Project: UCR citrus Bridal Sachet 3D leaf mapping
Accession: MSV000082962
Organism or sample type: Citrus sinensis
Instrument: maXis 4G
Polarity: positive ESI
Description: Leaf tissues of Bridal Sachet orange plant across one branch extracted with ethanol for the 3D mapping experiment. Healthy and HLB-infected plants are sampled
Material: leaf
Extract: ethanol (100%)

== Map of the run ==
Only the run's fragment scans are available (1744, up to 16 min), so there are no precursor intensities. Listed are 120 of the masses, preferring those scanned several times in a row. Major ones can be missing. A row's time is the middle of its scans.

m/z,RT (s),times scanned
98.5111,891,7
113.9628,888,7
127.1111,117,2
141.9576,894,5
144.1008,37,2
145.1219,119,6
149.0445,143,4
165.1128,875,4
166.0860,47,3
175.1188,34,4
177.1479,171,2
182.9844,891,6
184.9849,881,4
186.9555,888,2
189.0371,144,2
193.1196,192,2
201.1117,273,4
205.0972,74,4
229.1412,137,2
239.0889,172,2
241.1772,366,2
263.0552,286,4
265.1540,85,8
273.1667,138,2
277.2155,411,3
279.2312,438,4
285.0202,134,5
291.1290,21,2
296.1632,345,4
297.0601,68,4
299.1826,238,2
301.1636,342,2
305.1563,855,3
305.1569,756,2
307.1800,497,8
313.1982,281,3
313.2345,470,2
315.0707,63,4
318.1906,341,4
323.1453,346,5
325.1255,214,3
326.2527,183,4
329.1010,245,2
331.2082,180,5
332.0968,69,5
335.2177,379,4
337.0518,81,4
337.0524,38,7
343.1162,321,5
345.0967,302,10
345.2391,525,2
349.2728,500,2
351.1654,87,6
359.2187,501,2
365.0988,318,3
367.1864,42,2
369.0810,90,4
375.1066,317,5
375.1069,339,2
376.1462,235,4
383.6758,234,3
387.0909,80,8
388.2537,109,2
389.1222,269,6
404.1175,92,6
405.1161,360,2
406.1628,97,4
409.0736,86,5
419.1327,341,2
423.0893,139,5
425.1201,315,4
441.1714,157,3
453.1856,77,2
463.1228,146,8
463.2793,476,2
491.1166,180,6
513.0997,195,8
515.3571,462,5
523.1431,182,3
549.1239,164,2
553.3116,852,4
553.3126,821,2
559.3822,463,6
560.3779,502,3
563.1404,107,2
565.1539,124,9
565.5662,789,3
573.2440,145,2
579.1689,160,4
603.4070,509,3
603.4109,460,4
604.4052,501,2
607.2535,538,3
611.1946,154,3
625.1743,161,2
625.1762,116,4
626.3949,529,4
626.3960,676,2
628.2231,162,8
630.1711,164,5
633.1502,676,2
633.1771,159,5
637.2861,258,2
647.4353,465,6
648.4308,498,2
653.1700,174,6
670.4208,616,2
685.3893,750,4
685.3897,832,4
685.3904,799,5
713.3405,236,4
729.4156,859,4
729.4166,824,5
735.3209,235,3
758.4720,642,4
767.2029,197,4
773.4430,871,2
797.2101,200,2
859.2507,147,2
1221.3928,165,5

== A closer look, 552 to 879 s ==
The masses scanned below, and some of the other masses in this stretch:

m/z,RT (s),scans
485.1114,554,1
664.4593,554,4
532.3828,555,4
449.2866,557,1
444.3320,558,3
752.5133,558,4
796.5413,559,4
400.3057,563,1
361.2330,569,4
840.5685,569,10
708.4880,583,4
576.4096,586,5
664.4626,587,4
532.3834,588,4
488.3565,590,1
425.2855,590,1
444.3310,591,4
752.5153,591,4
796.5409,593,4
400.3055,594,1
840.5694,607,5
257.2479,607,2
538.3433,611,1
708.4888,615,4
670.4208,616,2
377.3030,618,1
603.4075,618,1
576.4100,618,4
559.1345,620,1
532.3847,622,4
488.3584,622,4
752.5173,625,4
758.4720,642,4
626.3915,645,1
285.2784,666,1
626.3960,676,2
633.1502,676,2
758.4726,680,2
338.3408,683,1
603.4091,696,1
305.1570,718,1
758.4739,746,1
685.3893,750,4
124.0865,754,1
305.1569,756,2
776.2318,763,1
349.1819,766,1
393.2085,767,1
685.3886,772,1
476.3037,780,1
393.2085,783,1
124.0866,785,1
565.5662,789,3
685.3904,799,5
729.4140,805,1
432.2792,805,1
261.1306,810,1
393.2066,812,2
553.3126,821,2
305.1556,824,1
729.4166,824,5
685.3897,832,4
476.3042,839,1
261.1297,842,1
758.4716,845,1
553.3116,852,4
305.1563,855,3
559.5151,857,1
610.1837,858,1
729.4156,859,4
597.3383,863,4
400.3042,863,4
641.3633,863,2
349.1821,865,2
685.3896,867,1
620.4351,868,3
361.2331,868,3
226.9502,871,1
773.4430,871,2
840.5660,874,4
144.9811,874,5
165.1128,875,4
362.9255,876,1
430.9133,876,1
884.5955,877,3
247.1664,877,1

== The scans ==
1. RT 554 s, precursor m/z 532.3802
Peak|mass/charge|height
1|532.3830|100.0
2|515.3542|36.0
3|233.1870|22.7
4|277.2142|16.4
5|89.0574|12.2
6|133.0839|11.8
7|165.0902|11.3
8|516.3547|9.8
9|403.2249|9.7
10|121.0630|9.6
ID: [M+NH4]+ of C28H50O8, probably CC(C)(C)CC(C)(C)c1ccc(OCCOCCOCCOCCOCCOCCOCCO)cc1. Class: Benzene and substituted derivatives.
Peaks: 532.3830 C28H54NO8+ precursor; 515.3542 C28H51O8+ loss of NH3; 277.2142 C18H29O2+ (piece *CCOCCOc1ccc(C(C)(C)CC(C)(C)C)cc1); 233.1870 C16H25O+ (piece *CCOc1ccc(C(C)(C)CC(C)(C)C)cc1); 165.0902 C10H13O2+; 121.0630 C8H9O+
Ranked candidates for C28H50O8 [M+NH4]+: CC(C)(C)CC(C)(C)c1ccc(OCCOCCOCCOCCOCCOCCOCCO)cc1 0.73; CCCCCC(C)(C)c1ccc(OCCOCCOCCOCCOCCOCCOCCO)cc1 0.04; something else 0.23

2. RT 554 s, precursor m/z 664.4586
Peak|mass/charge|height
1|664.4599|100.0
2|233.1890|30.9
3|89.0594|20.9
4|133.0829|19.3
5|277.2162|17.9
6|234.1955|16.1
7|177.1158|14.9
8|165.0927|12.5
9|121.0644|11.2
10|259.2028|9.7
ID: Ion formula C34H66NO11+; adduct and structure open. A better scan would help confirm this.
Peaks: 664.4599 C34H66NO11+ precursor; 277.2162 C18H29O2+; 259.2028 C18H27O+; 233.1890 C16H25O+; 121.0644 C8H9O+; 89.0594 C4H9O2+

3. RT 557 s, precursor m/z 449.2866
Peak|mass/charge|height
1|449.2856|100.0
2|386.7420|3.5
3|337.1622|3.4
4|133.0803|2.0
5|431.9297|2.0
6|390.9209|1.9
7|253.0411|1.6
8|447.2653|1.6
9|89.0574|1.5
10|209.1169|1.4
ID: Ion formula C24H42NaO6+; adduct and structure open. Another ion of the same compound would help confirm this.

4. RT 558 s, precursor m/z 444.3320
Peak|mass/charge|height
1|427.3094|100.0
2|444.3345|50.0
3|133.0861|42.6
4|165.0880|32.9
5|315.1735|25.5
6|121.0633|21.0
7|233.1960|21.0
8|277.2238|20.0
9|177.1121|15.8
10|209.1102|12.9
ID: Ion formula C24H46NO6+; adduct and structure open. A better scan would help confirm this.

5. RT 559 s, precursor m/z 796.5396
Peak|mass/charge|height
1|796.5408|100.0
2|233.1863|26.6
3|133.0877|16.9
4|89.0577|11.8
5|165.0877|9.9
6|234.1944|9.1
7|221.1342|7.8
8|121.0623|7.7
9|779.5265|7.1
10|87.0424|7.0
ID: Ion formula probably C40H78NO14+. A better scan would help confirm this.

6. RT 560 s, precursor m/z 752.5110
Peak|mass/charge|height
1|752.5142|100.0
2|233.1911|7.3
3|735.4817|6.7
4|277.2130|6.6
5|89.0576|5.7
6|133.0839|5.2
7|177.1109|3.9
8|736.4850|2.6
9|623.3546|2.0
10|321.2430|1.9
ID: Ion formula probably C38H74NO13+. A better scan would help confirm this.
Peaks: 752.5142 C38H74NO13+ precursor; 735.4817 C38H71O13+ loss of NH3; 321.2430 C20H33O3+; 277.2130 C18H29O2+; 233.1911 C16H25O+; 177.1109 C8H17O4+; 133.0839 C6H13O3+

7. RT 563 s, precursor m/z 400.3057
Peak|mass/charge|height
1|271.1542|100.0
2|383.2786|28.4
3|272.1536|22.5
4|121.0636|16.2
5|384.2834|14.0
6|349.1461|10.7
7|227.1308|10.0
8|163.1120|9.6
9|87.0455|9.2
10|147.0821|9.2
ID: Ion formula C22H42NO5+; adduct and structure open. A better scan would help confirm this.
Peaks: 383.2786 C22H39O5+ loss of NH3; 271.1542 C14H23O5+ loss of C8H19N; 163.1120 C11H15O+; 121.0636 C8H9O+

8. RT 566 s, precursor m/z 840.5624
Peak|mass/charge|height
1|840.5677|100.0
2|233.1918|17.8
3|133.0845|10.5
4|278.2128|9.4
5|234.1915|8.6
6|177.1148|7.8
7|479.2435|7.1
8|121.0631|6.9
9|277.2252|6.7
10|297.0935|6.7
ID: Ion formula probably C42H82NO15+. A better scan would help confirm this.
Peaks: 840.5677 C42H82NO15+ precursor; 479.2435 C22H39O11+; 297.0935 C14H17O7+; 278.2128 C17H28NO2+; 133.0845 C6H13O3+; 121.0631 C8H9O+
Ranked candidates for C42H78O15 [M+NH4]+: Triton X-100.14, CC(C)(C)CC(C)(C)c1ccc(OCCOCCOCCOCCOCCOCCOCCOCCOCCOCCOCCOCCOCCOCCO)cc1 0.11; CCCCCCCCc1ccc(OCCOCCOCCOCCOCCOCCOCCOCCOCCOCCOCCOCCOCCOCCO)cc1 0.08; something else 0.81

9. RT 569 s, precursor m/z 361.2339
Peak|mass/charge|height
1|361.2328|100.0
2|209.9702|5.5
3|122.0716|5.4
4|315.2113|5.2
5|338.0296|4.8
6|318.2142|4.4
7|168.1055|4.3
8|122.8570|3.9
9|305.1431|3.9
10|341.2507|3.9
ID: Ion formula probably C20H34NaO4+. Another ion of the same compound would help confirm this.

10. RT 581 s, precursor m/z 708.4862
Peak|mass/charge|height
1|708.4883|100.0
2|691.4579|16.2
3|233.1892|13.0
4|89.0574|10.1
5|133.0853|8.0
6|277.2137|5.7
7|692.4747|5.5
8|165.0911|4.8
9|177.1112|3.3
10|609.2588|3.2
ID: Likely formula C36H66O12 ([M+NH4]+, ion C36H70NO12+). A better scan would help confirm this.
Peaks: 708.4883 C36H70NO12+ precursor; 691.4579 C36H67O12+ loss of NH3; 277.2137 C18H29O2+; 233.1892 C16H25O+; 177.1112 C8H17O4+; 165.0911 C10H13O2+; 133.0853 C6H13O3+
Ranked candidates for C36H66O12 [M+NH4]+: Octoxynol-11, CC(C)(C)CC(C)(C)c1ccc(OCCOCCOCCOCCOCCOCCOCCOCCOCCOCCOCCO)cc1 0.25; CCCCCCCCc1ccc(OCCOCCOCCOCCOCCOCCOCCOCCOCCOCCOCCO)cc1 0.24; something else 0.51

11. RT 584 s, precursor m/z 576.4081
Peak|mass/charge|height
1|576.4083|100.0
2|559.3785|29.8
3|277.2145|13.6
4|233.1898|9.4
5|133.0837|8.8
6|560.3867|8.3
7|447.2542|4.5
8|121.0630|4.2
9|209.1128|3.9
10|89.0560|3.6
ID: [M+NH4]+ of C30H54O9, probably Anapoe-X-114, CC(C)(C)CC(C)(C)c1ccc(OCCOCCOCCOCCOCCOCCOCCOCCO)cc1. Class: Benzene and substituted derivatives.
Peaks: 576.4083 C30H58NO9+ precursor; 559.3785 C30H55O9+ loss of NH3; 447.2542 C22H39O9+ (piece *c1ccc(OCCOCCOCCOCCOCCOCCOCCOCCO)cc1); 277.2145 C18H29O2+ (piece *CCOCCOc1ccc(C(C)(C)CC(C)(C)C)cc1); 233.1898 C16H25O+ (piece *CCOc1ccc(C(C)(C)CC(C)(C)C)cc1); 121.0630 C8H9O+
Ranked candidates for C30H54O9 [M+NH4]+: Anapoe-X-114, CC(C)(C)CC(C)(C)c1ccc(OCCOCCOCCOCCOCCOCCOCCOCCO)cc1 0.73; CCCCCCCCc1ccc(OCCOCCOCCOCCOCCOCCOCCOCCO)cc1 0.04; something else 0.23

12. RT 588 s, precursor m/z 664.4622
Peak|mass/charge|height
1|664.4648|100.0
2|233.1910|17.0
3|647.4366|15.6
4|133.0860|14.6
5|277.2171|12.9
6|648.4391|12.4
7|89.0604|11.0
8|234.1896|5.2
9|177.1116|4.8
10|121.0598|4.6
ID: Tentatively Oxtoxynol-10, CC(C)(C)CC(C)(C)c1ccc(OCCOCCOCCOCCOCCOCCOCCOCCOCCOCCO)cc1 (C34H62O11, [M+NH4]+). Class: Benzene and substituted derivatives.
Peaks: 664.4648 C34H66NO11+ precursor; 647.4366 C34H63O11+ loss of NH3; 277.2171 C18H29O2+; 233.1910 C16H25O+; 177.1116 C8H17O4+; 133.0860 C6H13O3+; 89.0604 C4H9O2+
Ranked candidates for C34H62O11 [M+NH4]+: Oxtoxynol-10, CC(C)(C)CC(C)(C)c1ccc(OCCOCCOCCOCCOCCOCCOCCOCCOCCOCCO)cc1 0.54; CCCCCCCCc1ccc(OCCOCCOCCOCCOCCOCCOCCOCCOCCOCCO)cc1 0.10; CCCCCC(C)(C)c1ccc(OCCOCCOCCOCCOCCOCCOCCOCCOCCOCCO)cc1 0.04; something else 0.32

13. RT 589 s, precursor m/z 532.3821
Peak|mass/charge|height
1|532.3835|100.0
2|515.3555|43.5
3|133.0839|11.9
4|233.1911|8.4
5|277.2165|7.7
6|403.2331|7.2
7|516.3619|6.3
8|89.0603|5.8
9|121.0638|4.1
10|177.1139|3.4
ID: [M+NH4]+ of C28H50O8, probably CC(C)(C)CC(C)(C)c1ccc(OCCOCCOCCOCCOCCOCCOCCO)cc1. Class: Benzene and substituted derivatives.
Peaks: 532.3835 C28H54NO8+ precursor; 515.3555 C28H51O8+ loss of NH3; 403.2331 C20H35O8+ (piece *c1ccc(OCCOCCOCCOCCOCCOCCOCCO)cc1); 277.2165 C18H29O2+ (piece *CCOCCOc1ccc(C(C)(C)CC(C)(C)C)cc1); 233.1911 C16H25O+ (piece *CCOc1ccc(C(C)(C)CC(C)(C)C)cc1); 121.0638 C8H9O+
Ranked candidates for C28H50O8 [M+NH4]+: CC(C)(C)CC(C)(C)c1ccc(OCCOCCOCCOCCOCCOCCOCCO)cc1 0.74; CCCCCC(C)(C)c1ccc(OCCOCCOCCOCCOCCOCCOCCO)cc1 0.04; something else 0.22

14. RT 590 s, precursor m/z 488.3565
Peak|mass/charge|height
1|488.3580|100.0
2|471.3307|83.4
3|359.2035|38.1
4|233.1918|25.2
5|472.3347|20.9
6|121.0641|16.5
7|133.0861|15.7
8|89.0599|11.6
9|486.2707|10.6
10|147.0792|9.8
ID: Likely formula C26H46O7 ([M+NH4]+, ion C26H50NO7+). Class: Benzene and substituted derivatives. A better scan would help confirm this.
Peaks: 488.3580 C26H50NO7+ precursor; 471.3307 C26H47O7+ loss of NH3; 359.2035 C18H31O7+ loss of C8H19N; 147.0792 C10H11O+; 121.0641 C8H9O+
Ranked candidates for C26H46O7 [M+NH4]+: CC(C)(C)CC(C)(C)c1ccc(OCCOCCOCCOCCOCCOCCO)cc1 0.47; something else 0.53

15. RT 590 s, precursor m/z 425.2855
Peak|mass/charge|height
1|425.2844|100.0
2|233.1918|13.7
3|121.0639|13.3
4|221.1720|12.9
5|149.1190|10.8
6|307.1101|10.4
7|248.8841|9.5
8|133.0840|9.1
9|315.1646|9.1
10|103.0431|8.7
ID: Ion formula C22H42NaO6+; adduct and structure open. Another ion of the same compound would help confirm this.

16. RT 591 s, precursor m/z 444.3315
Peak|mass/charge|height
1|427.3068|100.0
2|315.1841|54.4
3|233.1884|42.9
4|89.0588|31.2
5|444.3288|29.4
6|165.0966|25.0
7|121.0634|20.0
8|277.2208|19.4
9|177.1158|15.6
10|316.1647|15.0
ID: Ion formula C24H46NO6+; adduct and structure open. A better scan would help confirm this.
Peaks: 444.3288 C24H46NO6+ precursor; 427.3068 C24H43O6+ loss of NH3; 233.1884 C16H25O+; 121.0634 C8H9O+
Ranked candidates for C24H42O6 [M+NH4]+: CCCCCC(C)(C)c1ccc(OCCOCCOCCOCCOCCO)cc1 0.11; CCCCCCCCc1ccc(OCCOCCOCCOCCOCCO)cc1 0.05; CC(C)CCCCCc1ccc(OCCOCCOCCOCCOCCO)cc1 0.03; CCCCCCCCCCc1ccc(OC(O)COCCOCCOCCO)cc1 0.03; something else 0.78

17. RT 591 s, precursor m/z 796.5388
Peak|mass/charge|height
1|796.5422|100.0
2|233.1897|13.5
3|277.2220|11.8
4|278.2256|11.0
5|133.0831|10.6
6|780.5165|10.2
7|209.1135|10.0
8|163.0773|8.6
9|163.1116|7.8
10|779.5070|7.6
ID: Ion formula probably C40H78NO14+. A better scan would help confirm this.
Peaks: 796.5422 C40H78NO14+ precursor; 779.5070 C40H75O14+ loss of NH3; 233.1897 C16H25O+; 163.1116 C11H15O+
Ranked candidates for C40H74O14 [M+NH4]+: CCCCCCCCc1ccc(OCCOCCOCCOCCOCCOCCOCCOCCOCCOCCOCCOCCOCCO)cc1 0.10; Triton X-100.13, CC(C)(C)CC(C)(C)c1ccc(OCCOCCOCCOCCOCCOCCOCCOCCOCCOCCOCCOCCOCCO)cc1 0.07; something else 0.83

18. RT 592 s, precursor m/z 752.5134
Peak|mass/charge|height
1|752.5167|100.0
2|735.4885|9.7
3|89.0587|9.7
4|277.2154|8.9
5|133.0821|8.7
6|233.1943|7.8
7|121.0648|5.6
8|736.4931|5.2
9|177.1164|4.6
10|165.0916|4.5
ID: Ion formula probably C38H74NO13+.
Peaks: 752.5167 C38H74NO13+ precursor; 735.4885 C38H71O13+ loss of NH3; 277.2154 C18H29O2+; 165.0916 C10H13O2+; 121.0648 C8H9O+; 89.0587 C4H9O2+
Ranked candidates for C38H70O13 [M+NH4]+: CCCCCCCCc1ccc(OCCOCCOCCOCCOCCOCCOCCOCCOCCOCCOCCOCCO)cc1 0.07; CC(C)(C)CC(C)(C)c1ccc(OCCOCCOCCOCCOCCOCCOCCOCCOCCOCCOCCOCCO)cc1 0.05; something else 0.88

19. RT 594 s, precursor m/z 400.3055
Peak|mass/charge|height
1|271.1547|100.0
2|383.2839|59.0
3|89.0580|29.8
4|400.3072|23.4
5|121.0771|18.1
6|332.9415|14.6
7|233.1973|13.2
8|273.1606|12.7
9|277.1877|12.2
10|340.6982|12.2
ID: Ion formula probably C22H42NO5+.

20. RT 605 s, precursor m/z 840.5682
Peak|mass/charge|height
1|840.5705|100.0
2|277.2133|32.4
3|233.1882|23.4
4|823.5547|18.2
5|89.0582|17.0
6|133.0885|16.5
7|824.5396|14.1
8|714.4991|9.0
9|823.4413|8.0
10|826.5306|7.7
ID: Ion formula probably C42H82NO15+. The call may need more than this one scan.
Peaks: 840.5705 C42H82NO15+ precursor; 824.5396 C41H78NO15+ loss of CH4; 714.4991 C35H72NO13+ loss of C7H10O2; 277.2133 C18H29O2+; 233.1882 C16H25O+; 89.0582 C4H9O2+

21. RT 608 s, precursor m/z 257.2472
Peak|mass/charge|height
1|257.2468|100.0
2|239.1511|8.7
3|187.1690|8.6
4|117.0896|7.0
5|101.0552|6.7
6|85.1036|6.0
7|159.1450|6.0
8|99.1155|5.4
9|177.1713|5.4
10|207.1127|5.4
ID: Ion formula probably C16H33O2+.

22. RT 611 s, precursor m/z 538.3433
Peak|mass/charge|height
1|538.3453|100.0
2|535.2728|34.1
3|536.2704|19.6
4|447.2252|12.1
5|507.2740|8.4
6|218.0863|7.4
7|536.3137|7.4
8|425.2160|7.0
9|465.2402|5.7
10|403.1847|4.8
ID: Reads as siloxane background ion. A better scan would help confirm this.

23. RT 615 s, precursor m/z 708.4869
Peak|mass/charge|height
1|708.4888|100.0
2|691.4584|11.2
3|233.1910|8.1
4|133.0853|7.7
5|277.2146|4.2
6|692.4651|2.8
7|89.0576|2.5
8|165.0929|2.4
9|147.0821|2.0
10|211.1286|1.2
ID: Likely formula C36H66O12 ([M+NH4]+, ion C36H70NO12+). A better scan would help confirm this.
Peaks: 708.4888 C36H70NO12+ precursor; 691.4584 C36H67O12+ loss of NH3; 277.2146 C18H29O2+; 233.1910 C16H25O+; 133.0853 C6H13O3+
Ranked candidates for C36H66O12 [M+NH4]+: Octoxynol-11, CC(C)(C)CC(C)(C)c1ccc(OCCOCCOCCOCCOCCOCCOCCOCCOCCOCCOCCO)cc1 0.20; CCCCCCCCc1ccc(OCCOCCOCCOCCOCCOCCOCCOCCOCCOCCOCCO)cc1 0.12; something else 0.68

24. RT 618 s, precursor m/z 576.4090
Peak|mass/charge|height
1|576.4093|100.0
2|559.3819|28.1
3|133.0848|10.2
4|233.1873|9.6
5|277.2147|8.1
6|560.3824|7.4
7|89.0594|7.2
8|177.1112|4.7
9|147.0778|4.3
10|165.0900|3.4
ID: [M+NH4]+ of C30H54O9, probably Anapoe-X-114, CC(C)(C)CC(C)(C)c1ccc(OCCOCCOCCOCCOCCOCCOCCOCCO)cc1. Class: Benzene and substituted derivatives.
Peaks: 576.4093 C30H58NO9+ precursor; 559.3819 C30H55O9+ loss of NH3; 277.2147 C18H29O2+ (piece *CCOCCOc1ccc(C(C)(C)CC(C)(C)C)cc1); 233.1873 C16H25O+ (piece *CCOc1ccc(C(C)(C)CC(C)(C)C)cc1); 177.1112 C8H17O4+ (piece *CCOCCOCCOCCO); 165.0900 C10H13O2+; 133.0848 C6H13O3+ (piece *CCOCCOCCO); 89.0594 C4H9O2+ (piece *CCOCCO)
Ranked candidates for C30H54O9 [M+NH4]+: Anapoe-X-114, CC(C)(C)CC(C)(C)c1ccc(OCCOCCOCCOCCOCCOCCOCCOCCO)cc1 0.74; CCCCCCCCc1ccc(OCCOCCOCCOCCOCCOCCOCCOCCO)cc1 0.04; something else 0.22

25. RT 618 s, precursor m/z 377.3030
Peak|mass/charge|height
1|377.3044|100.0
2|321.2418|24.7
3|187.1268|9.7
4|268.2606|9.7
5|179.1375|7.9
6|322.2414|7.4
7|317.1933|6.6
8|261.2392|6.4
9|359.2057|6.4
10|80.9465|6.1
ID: Ion formula C24H41O3+; adduct and structure open. A better scan would help confirm this.

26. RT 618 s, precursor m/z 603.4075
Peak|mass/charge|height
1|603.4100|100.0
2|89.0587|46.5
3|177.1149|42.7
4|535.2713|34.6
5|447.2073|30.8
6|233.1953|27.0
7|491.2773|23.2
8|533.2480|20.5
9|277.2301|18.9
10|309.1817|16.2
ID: Ion formula probably C32H59O10+. A better scan would help confirm this. Some main peaks are unassigned, so the spectrum may be mixed.

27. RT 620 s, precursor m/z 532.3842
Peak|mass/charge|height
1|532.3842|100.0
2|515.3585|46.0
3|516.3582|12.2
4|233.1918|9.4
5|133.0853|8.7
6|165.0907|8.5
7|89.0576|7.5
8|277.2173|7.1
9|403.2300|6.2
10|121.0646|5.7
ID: [M+NH4]+ of C28H50O8, probably CC(C)(C)CC(C)(C)c1ccc(OCCOCCOCCOCCOCCOCCOCCO)cc1. Class: Benzene and substituted derivatives.
Peaks: 515.3585 C28H51O8+ loss of NH3; 403.2300 C20H35O8+ (piece *c1ccc(OCCOCCOCCOCCOCCOCCOCCO)cc1); 277.2173 C18H29O2+ (piece *CCOCCOc1ccc(C(C)(C)CC(C)(C)C)cc1); 165.0907 C10H13O2+; 121.0646 C8H9O+
Ranked candidates for C28H50O8 [M+NH4]+: CC(C)(C)CC(C)(C)c1ccc(OCCOCCOCCOCCOCCOCCOCCO)cc1 0.75; CCCCCC(C)(C)c1ccc(OCCOCCOCCOCCOCCOCCOCCO)cc1 0.04; something else 0.21

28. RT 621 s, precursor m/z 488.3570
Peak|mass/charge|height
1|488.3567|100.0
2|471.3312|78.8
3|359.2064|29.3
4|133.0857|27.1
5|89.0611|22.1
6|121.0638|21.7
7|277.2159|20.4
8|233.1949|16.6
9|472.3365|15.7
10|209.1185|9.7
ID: [M+NH4]+ of C26H46O7, probably CC(C)(C)CC(C)(C)c1ccc(OCCOCCOCCOCCOCCOCCO)cc1. Class: Benzene and substituted derivatives.
Peaks: 488.3567 C26H50NO7+ precursor; 471.3312 C26H47O7+ loss of NH3; 359.2064 C18H31O7+ (piece *c1ccc(OCCOCCOCCOCCOCCOCCO)cc1); 121.0638 C8H9O+
Ranked candidates for C26H46O7 [M+NH4]+: CC(C)(C)CC(C)(C)c1ccc(OCCOCCOCCOCCOCCOCCO)cc1 0.75; something else 0.25

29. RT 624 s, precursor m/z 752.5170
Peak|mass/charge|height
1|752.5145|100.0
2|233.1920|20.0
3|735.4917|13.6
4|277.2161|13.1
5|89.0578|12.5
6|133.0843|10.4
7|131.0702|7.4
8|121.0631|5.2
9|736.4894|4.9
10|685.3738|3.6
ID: Ion formula probably C38H74NO13+.
Peaks: 752.5145 C38H74NO13+ precursor; 735.4917 C38H71O13+ loss of NH3; 277.2161 C18H29O2+; 133.0843 C6H13O3+; 131.0702 C6H11O3+; 121.0631 C8H9O+

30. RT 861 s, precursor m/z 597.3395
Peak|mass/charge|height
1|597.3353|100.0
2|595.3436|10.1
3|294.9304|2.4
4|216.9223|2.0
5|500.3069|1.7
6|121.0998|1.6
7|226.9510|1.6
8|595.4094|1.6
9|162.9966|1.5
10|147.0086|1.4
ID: Ion formula C30H54KO9+; adduct and structure open. Another ion of the same compound would help confirm this.

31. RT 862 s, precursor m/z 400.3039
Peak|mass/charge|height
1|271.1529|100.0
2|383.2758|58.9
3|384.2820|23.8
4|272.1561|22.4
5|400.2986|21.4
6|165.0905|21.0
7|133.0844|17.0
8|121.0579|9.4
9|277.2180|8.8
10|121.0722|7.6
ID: Tentatively Triton X-45(n=4), CC(C)(C)CC(C)(C)c1ccc(OCCOCCOCCOCCO)cc1 (C22H38O5, [M+NH4]+).
Peaks: 383.2758 C22H39O5+ loss of NH3; 271.1529 C14H23O5+ loss of C8H19N; 165.0905 C10H13O2+
Ranked candidates for C22H38O5 [M+NH4]+: Triton X-45(n=4), CC(C)(C)CC(C)(C)c1ccc(OCCOCCOCCOCCO)cc1 0.62; CCCCCC(C)(C)c1ccc(OCCOCCOCCOCCO)cc1 0.03; something else 0.35

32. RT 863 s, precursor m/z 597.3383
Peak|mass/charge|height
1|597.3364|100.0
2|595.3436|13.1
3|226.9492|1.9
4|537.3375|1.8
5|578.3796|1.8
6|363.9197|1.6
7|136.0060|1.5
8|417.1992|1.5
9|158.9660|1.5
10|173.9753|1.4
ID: Ion formula C30H54KO9+; adduct and structure open. Another ion of the same compound would help confirm this.

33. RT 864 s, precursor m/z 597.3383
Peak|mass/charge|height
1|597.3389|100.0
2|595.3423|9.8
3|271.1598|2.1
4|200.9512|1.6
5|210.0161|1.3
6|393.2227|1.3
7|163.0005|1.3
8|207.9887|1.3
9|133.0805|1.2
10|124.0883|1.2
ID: Ion formula C30H54KO9+; adduct and structure open. Another ion of the same compound would help confirm this.

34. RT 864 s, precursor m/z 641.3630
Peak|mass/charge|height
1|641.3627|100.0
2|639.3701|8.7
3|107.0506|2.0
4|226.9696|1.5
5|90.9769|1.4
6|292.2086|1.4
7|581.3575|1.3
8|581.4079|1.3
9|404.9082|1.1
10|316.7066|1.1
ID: Ion formula C32H58KO10+; adduct and structure open. Another ion of the same compound would help confirm this.

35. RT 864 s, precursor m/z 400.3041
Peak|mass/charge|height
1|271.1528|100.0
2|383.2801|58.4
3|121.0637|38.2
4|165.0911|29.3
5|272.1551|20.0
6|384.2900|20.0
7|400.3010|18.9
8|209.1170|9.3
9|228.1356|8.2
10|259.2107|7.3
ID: Tentatively Triton X-45(n=4), CC(C)(C)CC(C)(C)c1ccc(OCCOCCOCCOCCO)cc1 (C22H38O5, [M+NH4]+). Class: Benzene and substituted derivatives.
Peaks: 400.3010 C22H42NO5+ precursor; 383.2801 C22H39O5+ loss of NH3; 271.1528 C14H23O5+ loss of C8H19N; 209.1170 C12H17O3+; 165.0911 C10H13O2+; 121.0637 C8H9O+
Ranked candidates for C22H38O5 [M+NH4]+: Triton X-45(n=4), CC(C)(C)CC(C)(C)c1ccc(OCCOCCOCCOCCO)cc1 0.68; something else 0.32

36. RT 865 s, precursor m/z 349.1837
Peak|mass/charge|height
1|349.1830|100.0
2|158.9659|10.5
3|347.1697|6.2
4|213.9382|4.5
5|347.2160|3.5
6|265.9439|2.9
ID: Ion formula C14H30NaO8+; adduct and structure open. Another ion of the same compound would help confirm this.

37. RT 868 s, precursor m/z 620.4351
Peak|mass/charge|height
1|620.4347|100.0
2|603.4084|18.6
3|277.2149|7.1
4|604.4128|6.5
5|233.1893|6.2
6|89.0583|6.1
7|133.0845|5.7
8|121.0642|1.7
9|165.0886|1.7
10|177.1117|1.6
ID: Tentatively Igepal CA, CC(C)(C)CC(C)(C)c1ccc(OCCOCCOCCOCCOCCOCCOCCOCCOCCO)cc1 (C32H58O10, [M+NH4]+). Class: Benzene and substituted derivatives.
Peaks: 620.4347 C32H62NO10+ precursor; 603.4084 C32H59O10+ loss of NH3; 277.2149 C18H29O2+; 233.1893 C16H25O+; 177.1117 C8H17O4+; 133.0845 C6H13O3+; 121.0642 C8H9O+; 89.0583 C4H9O2+
Ranked candidates for C32H58O10 [M+NH4]+: Igepal CA, CC(C)(C)CC(C)(C)c1ccc(OCCOCCOCCOCCOCCOCCOCCOCCOCCO)cc1 0.60; CCCCCCCCc1ccc(OCCOCCOCCOCCOCCOCCOCCOCCOCCO)cc1 0.13; something else 0.27

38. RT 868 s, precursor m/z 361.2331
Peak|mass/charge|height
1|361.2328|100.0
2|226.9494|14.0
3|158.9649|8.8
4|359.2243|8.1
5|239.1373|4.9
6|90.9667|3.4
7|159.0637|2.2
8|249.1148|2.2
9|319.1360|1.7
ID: Ion formula probably C20H34NaO4+. A better scan would help confirm this.

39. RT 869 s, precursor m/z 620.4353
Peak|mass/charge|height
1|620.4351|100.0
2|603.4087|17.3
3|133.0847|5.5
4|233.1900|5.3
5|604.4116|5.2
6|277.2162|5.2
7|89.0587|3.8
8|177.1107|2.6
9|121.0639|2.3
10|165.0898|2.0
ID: Tentatively Igepal CA, CC(C)(C)CC(C)(C)c1ccc(OCCOCCOCCOCCOCCOCCOCCOCCOCCO)cc1 (C32H58O10, [M+NH4]+). Class: Benzene and substituted derivatives.
Peaks: 620.4351 C32H62NO10+ precursor; 603.4087 C32H59O10+ loss of NH3; 277.2162 C18H29O2+; 233.1900 C16H25O+; 177.1107 C8H17O4+; 165.0898 C10H13O2+; 133.0847 C6H13O3+; 121.0639 C8H9O+; 89.0587 C4H9O2+
Ranked candidates for C32H58O10 [M+NH4]+: Igepal CA, CC(C)(C)CC(C)(C)c1ccc(OCCOCCOCCOCCOCCOCCOCCOCCOCCO)cc1 0.60; CCCCCCCCc1ccc(OCCOCCOCCOCCOCCOCCOCCOCCOCCO)cc1 0.13; something else 0.27

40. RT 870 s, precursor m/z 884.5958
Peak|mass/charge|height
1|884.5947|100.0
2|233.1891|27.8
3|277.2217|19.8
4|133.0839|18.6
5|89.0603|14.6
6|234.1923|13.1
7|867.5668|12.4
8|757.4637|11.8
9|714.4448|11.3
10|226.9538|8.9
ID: Mass differences fit NH3 to 867.5668. By mass alone: 89.0603 C4H9O2+. Often a marker: 89.0603 (polyethylene glycol unit); isomers are possible.

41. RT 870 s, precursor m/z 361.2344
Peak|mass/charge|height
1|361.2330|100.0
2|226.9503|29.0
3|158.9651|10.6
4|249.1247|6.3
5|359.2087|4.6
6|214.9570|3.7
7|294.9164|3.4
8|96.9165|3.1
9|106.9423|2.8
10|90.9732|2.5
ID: Ion formula probably C20H34NaO4+. A better scan would help confirm this.

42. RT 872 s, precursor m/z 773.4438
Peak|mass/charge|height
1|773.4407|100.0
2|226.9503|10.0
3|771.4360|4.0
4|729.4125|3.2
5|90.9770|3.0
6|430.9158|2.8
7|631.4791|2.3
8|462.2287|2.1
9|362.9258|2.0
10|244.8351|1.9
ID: Ion formula probably C41H66NaO12+. A better scan would help confirm this.

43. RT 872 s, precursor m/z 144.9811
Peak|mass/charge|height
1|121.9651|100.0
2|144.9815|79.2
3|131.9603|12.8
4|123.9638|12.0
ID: Reads as inorganic or metal-containing ion.

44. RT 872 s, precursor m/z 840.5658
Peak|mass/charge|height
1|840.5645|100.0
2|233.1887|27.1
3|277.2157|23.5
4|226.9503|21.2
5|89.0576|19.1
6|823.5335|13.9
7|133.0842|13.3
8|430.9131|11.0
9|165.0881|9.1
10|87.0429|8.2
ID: Likely formula C42H78O15 ([M+NH4]+, ion C42H82NO15+). A better scan would help confirm this.
Peaks: 840.5645 C42H82NO15+ precursor; 823.5335 C42H79O15+ loss of NH3; 277.2157 C18H29O2+; 233.1887 C16H25O+; 133.0842 C6H13O3+; 87.0429 C4H7O2+
Ranked candidates for C42H78O15 [M+NH4]+: Triton X-100.14, CC(C)(C)CC(C)(C)c1ccc(OCCOCCOCCOCCOCCOCCOCCOCCOCCOCCOCCOCCOCCOCCO)cc1 0.30; CCCCCCCCc1ccc(OCCOCCOCCOCCOCCOCCOCCOCCOCCOCCOCCOCCOCCOCCO)cc1 0.09; something else 0.61

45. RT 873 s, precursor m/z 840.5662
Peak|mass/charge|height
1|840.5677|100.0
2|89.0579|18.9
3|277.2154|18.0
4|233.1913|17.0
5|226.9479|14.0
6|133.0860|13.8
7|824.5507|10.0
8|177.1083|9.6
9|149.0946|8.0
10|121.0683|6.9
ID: Ion formula C42H82NO15+; adduct and structure open. A better scan would help confirm this.
Peaks: 840.5677 C42H82NO15+ precursor; 277.2154 C18H29O2+; 233.1913 C16H25O+; 149.0946 C10H13O+; 133.0860 C6H13O3+; 89.0579 C4H9O2+

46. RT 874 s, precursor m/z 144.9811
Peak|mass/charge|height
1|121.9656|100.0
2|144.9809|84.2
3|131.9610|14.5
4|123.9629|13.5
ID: Reads as inorganic or metal-containing ion.

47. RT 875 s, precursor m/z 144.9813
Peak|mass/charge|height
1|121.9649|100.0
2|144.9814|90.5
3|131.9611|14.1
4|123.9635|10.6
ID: Reads as inorganic or metal-containing ion.

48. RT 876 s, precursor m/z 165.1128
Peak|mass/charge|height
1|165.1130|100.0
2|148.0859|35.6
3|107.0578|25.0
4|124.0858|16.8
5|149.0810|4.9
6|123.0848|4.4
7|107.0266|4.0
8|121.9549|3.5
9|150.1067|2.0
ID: Ion formula C8H13N4+; adduct and structure open. A better scan would help confirm this.
Peaks: 165.1130 C8H13N4+ precursor; 149.0810 C7H9N4+ loss of CH4; 148.0859 C8H10N3+ loss of NH3; 124.0858 C6H10N3+ loss of C2H3N

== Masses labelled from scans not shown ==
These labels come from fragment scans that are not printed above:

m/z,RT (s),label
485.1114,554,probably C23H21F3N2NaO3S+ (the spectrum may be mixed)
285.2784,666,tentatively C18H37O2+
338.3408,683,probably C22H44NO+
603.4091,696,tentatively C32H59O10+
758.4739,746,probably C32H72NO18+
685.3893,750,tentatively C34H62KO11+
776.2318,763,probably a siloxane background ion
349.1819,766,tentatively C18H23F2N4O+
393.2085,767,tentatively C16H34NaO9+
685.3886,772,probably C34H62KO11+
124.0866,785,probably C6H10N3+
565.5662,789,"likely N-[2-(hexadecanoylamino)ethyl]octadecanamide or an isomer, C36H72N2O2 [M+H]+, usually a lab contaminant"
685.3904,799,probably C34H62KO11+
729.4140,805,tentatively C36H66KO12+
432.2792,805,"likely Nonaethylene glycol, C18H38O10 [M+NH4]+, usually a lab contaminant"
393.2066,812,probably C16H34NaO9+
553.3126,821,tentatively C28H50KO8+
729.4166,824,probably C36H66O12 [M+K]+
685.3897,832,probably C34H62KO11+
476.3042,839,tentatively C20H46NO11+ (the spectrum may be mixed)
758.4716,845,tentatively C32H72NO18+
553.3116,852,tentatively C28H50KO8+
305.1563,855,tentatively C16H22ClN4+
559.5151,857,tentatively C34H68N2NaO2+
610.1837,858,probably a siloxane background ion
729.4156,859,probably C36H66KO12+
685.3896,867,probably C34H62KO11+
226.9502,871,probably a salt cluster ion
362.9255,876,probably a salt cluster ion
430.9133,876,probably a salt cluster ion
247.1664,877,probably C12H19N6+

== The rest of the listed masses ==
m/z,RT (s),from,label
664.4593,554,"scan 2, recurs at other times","probably C34H66NO11+ (perhaps background, or a peak's tail)"
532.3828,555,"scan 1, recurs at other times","likely CC(C)(C)CC(C)(C)c1ccc(OCCOCCOCCOCCOCCOCCOCCO)cc1, C28H50O8 [M+NH4]+, usually a lab contaminant (perhaps background, or a peak's tail)"
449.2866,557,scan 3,probably C24H42NaO6+
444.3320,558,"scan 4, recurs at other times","probably C24H46NO6+ (perhaps background, or a peak's tail)"
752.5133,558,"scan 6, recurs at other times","tentatively C38H74NO13+ (perhaps background, or a peak's tail)"
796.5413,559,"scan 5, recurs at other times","tentatively C40H78NO14+ (perhaps background, or a peak's tail)"
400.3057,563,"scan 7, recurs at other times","probably C22H42NO5+ (perhaps background, or a peak's tail)"
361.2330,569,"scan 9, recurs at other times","tentatively C20H34NaO4+ (perhaps background, or a peak's tail)"
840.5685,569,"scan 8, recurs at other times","tentatively C42H82NO15+ (perhaps background, or a peak's tail)"
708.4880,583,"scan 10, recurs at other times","probably C36H66O12 [M+NH4]+ (perhaps background, or a peak's tail)"
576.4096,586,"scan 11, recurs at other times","likely Anapoe-X-114, C30H54O9 [M+NH4]+, usually a lab contaminant (perhaps background, or a peak's tail)"
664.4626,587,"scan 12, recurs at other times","tentatively Oxtoxynol-10, C34H62O11 [M+NH4]+, usually a lab contaminant (perhaps background, or a peak's tail)"
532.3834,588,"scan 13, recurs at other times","likely CC(C)(C)CC(C)(C)c1ccc(OCCOCCOCCOCCOCCOCCOCCO)cc1, C28H50O8 [M+NH4]+, usually a lab contaminant (perhaps background, or a peak's tail)"
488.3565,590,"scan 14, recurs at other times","probably C26H46O7 [M+NH4]+ (perhaps background, or a peak's tail)"
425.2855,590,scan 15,probably C22H42NaO6+
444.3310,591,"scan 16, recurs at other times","probably C24H46NO6+ (perhaps background, or a peak's tail)"
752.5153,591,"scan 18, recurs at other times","tentatively C38H74NO13+ (perhaps background, or a peak's tail)"
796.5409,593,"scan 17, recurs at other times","tentatively C40H78NO14+ (perhaps background, or a peak's tail)"
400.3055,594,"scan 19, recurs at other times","tentatively C22H42NO5+ (perhaps background, or a peak's tail)"
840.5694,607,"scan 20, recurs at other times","tentatively C42H82NO15+ (perhaps background, or a peak's tail)"
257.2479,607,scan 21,tentatively C16H33O2+
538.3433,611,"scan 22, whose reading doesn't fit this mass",not assigned
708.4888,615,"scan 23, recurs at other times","probably C36H66O12 [M+NH4]+ (perhaps background, or a peak's tail)"
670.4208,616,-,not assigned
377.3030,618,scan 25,probably C24H41O3+
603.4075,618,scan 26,tentatively C32H59O10+ (the spectrum may be mixed)
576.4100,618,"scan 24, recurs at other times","likely Anapoe-X-114, C30H54O9 [M+NH4]+, usually a lab contaminant (perhaps background, or a peak's tail)"
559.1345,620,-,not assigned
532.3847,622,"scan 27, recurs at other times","likely CC(C)(C)CC(C)(C)c1ccc(OCCOCCOCCOCCOCCOCCOCCO)cc1, C28H50O8 [M+NH4]+, usually a lab contaminant (perhaps background, or a peak's tail)"
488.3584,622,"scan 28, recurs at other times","likely CC(C)(C)CC(C)(C)c1ccc(OCCOCCOCCOCCOCCOCCO)cc1, C26H46O7 [M+NH4]+, usually a lab contaminant (perhaps background, or a peak's tail)"
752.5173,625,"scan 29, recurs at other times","tentatively C38H74NO13+ (perhaps background, or a peak's tail)"
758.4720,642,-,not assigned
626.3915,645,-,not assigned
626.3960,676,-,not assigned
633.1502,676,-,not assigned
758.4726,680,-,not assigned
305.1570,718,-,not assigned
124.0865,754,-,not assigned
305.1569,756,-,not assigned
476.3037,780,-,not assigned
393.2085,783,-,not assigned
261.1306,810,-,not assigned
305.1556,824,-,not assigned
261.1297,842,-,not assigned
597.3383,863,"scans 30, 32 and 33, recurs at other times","probably C30H54KO9+ (perhaps background, or a peak's tail)"
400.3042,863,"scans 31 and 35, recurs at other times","tentatively Triton X-45(n=4), C22H38O5 [M+NH4]+, usually a lab contaminant (perhaps background, or a peak's tail)"
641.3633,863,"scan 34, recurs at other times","probably C32H58KO10+ (perhaps background, or a peak's tail)"
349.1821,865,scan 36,probably C14H30NaO8+
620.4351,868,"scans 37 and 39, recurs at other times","tentatively Igepal CA, C32H58O10 [M+NH4]+, usually a lab contaminant (perhaps background, or a peak's tail)"
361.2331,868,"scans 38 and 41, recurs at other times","tentatively C20H34NaO4+ (perhaps background, or a peak's tail)"
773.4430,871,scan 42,tentatively C41H66NaO12+
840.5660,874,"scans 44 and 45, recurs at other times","probably C42H78O15 [M+NH4]+ (perhaps background, or a peak's tail)"
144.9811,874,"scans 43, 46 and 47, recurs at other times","probably an inorganic or metal-containing ion (perhaps background, or a peak's tail)"
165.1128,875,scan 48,probably C8H13N4+
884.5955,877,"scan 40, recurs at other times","not assigned (perhaps background, or a peak's tail)"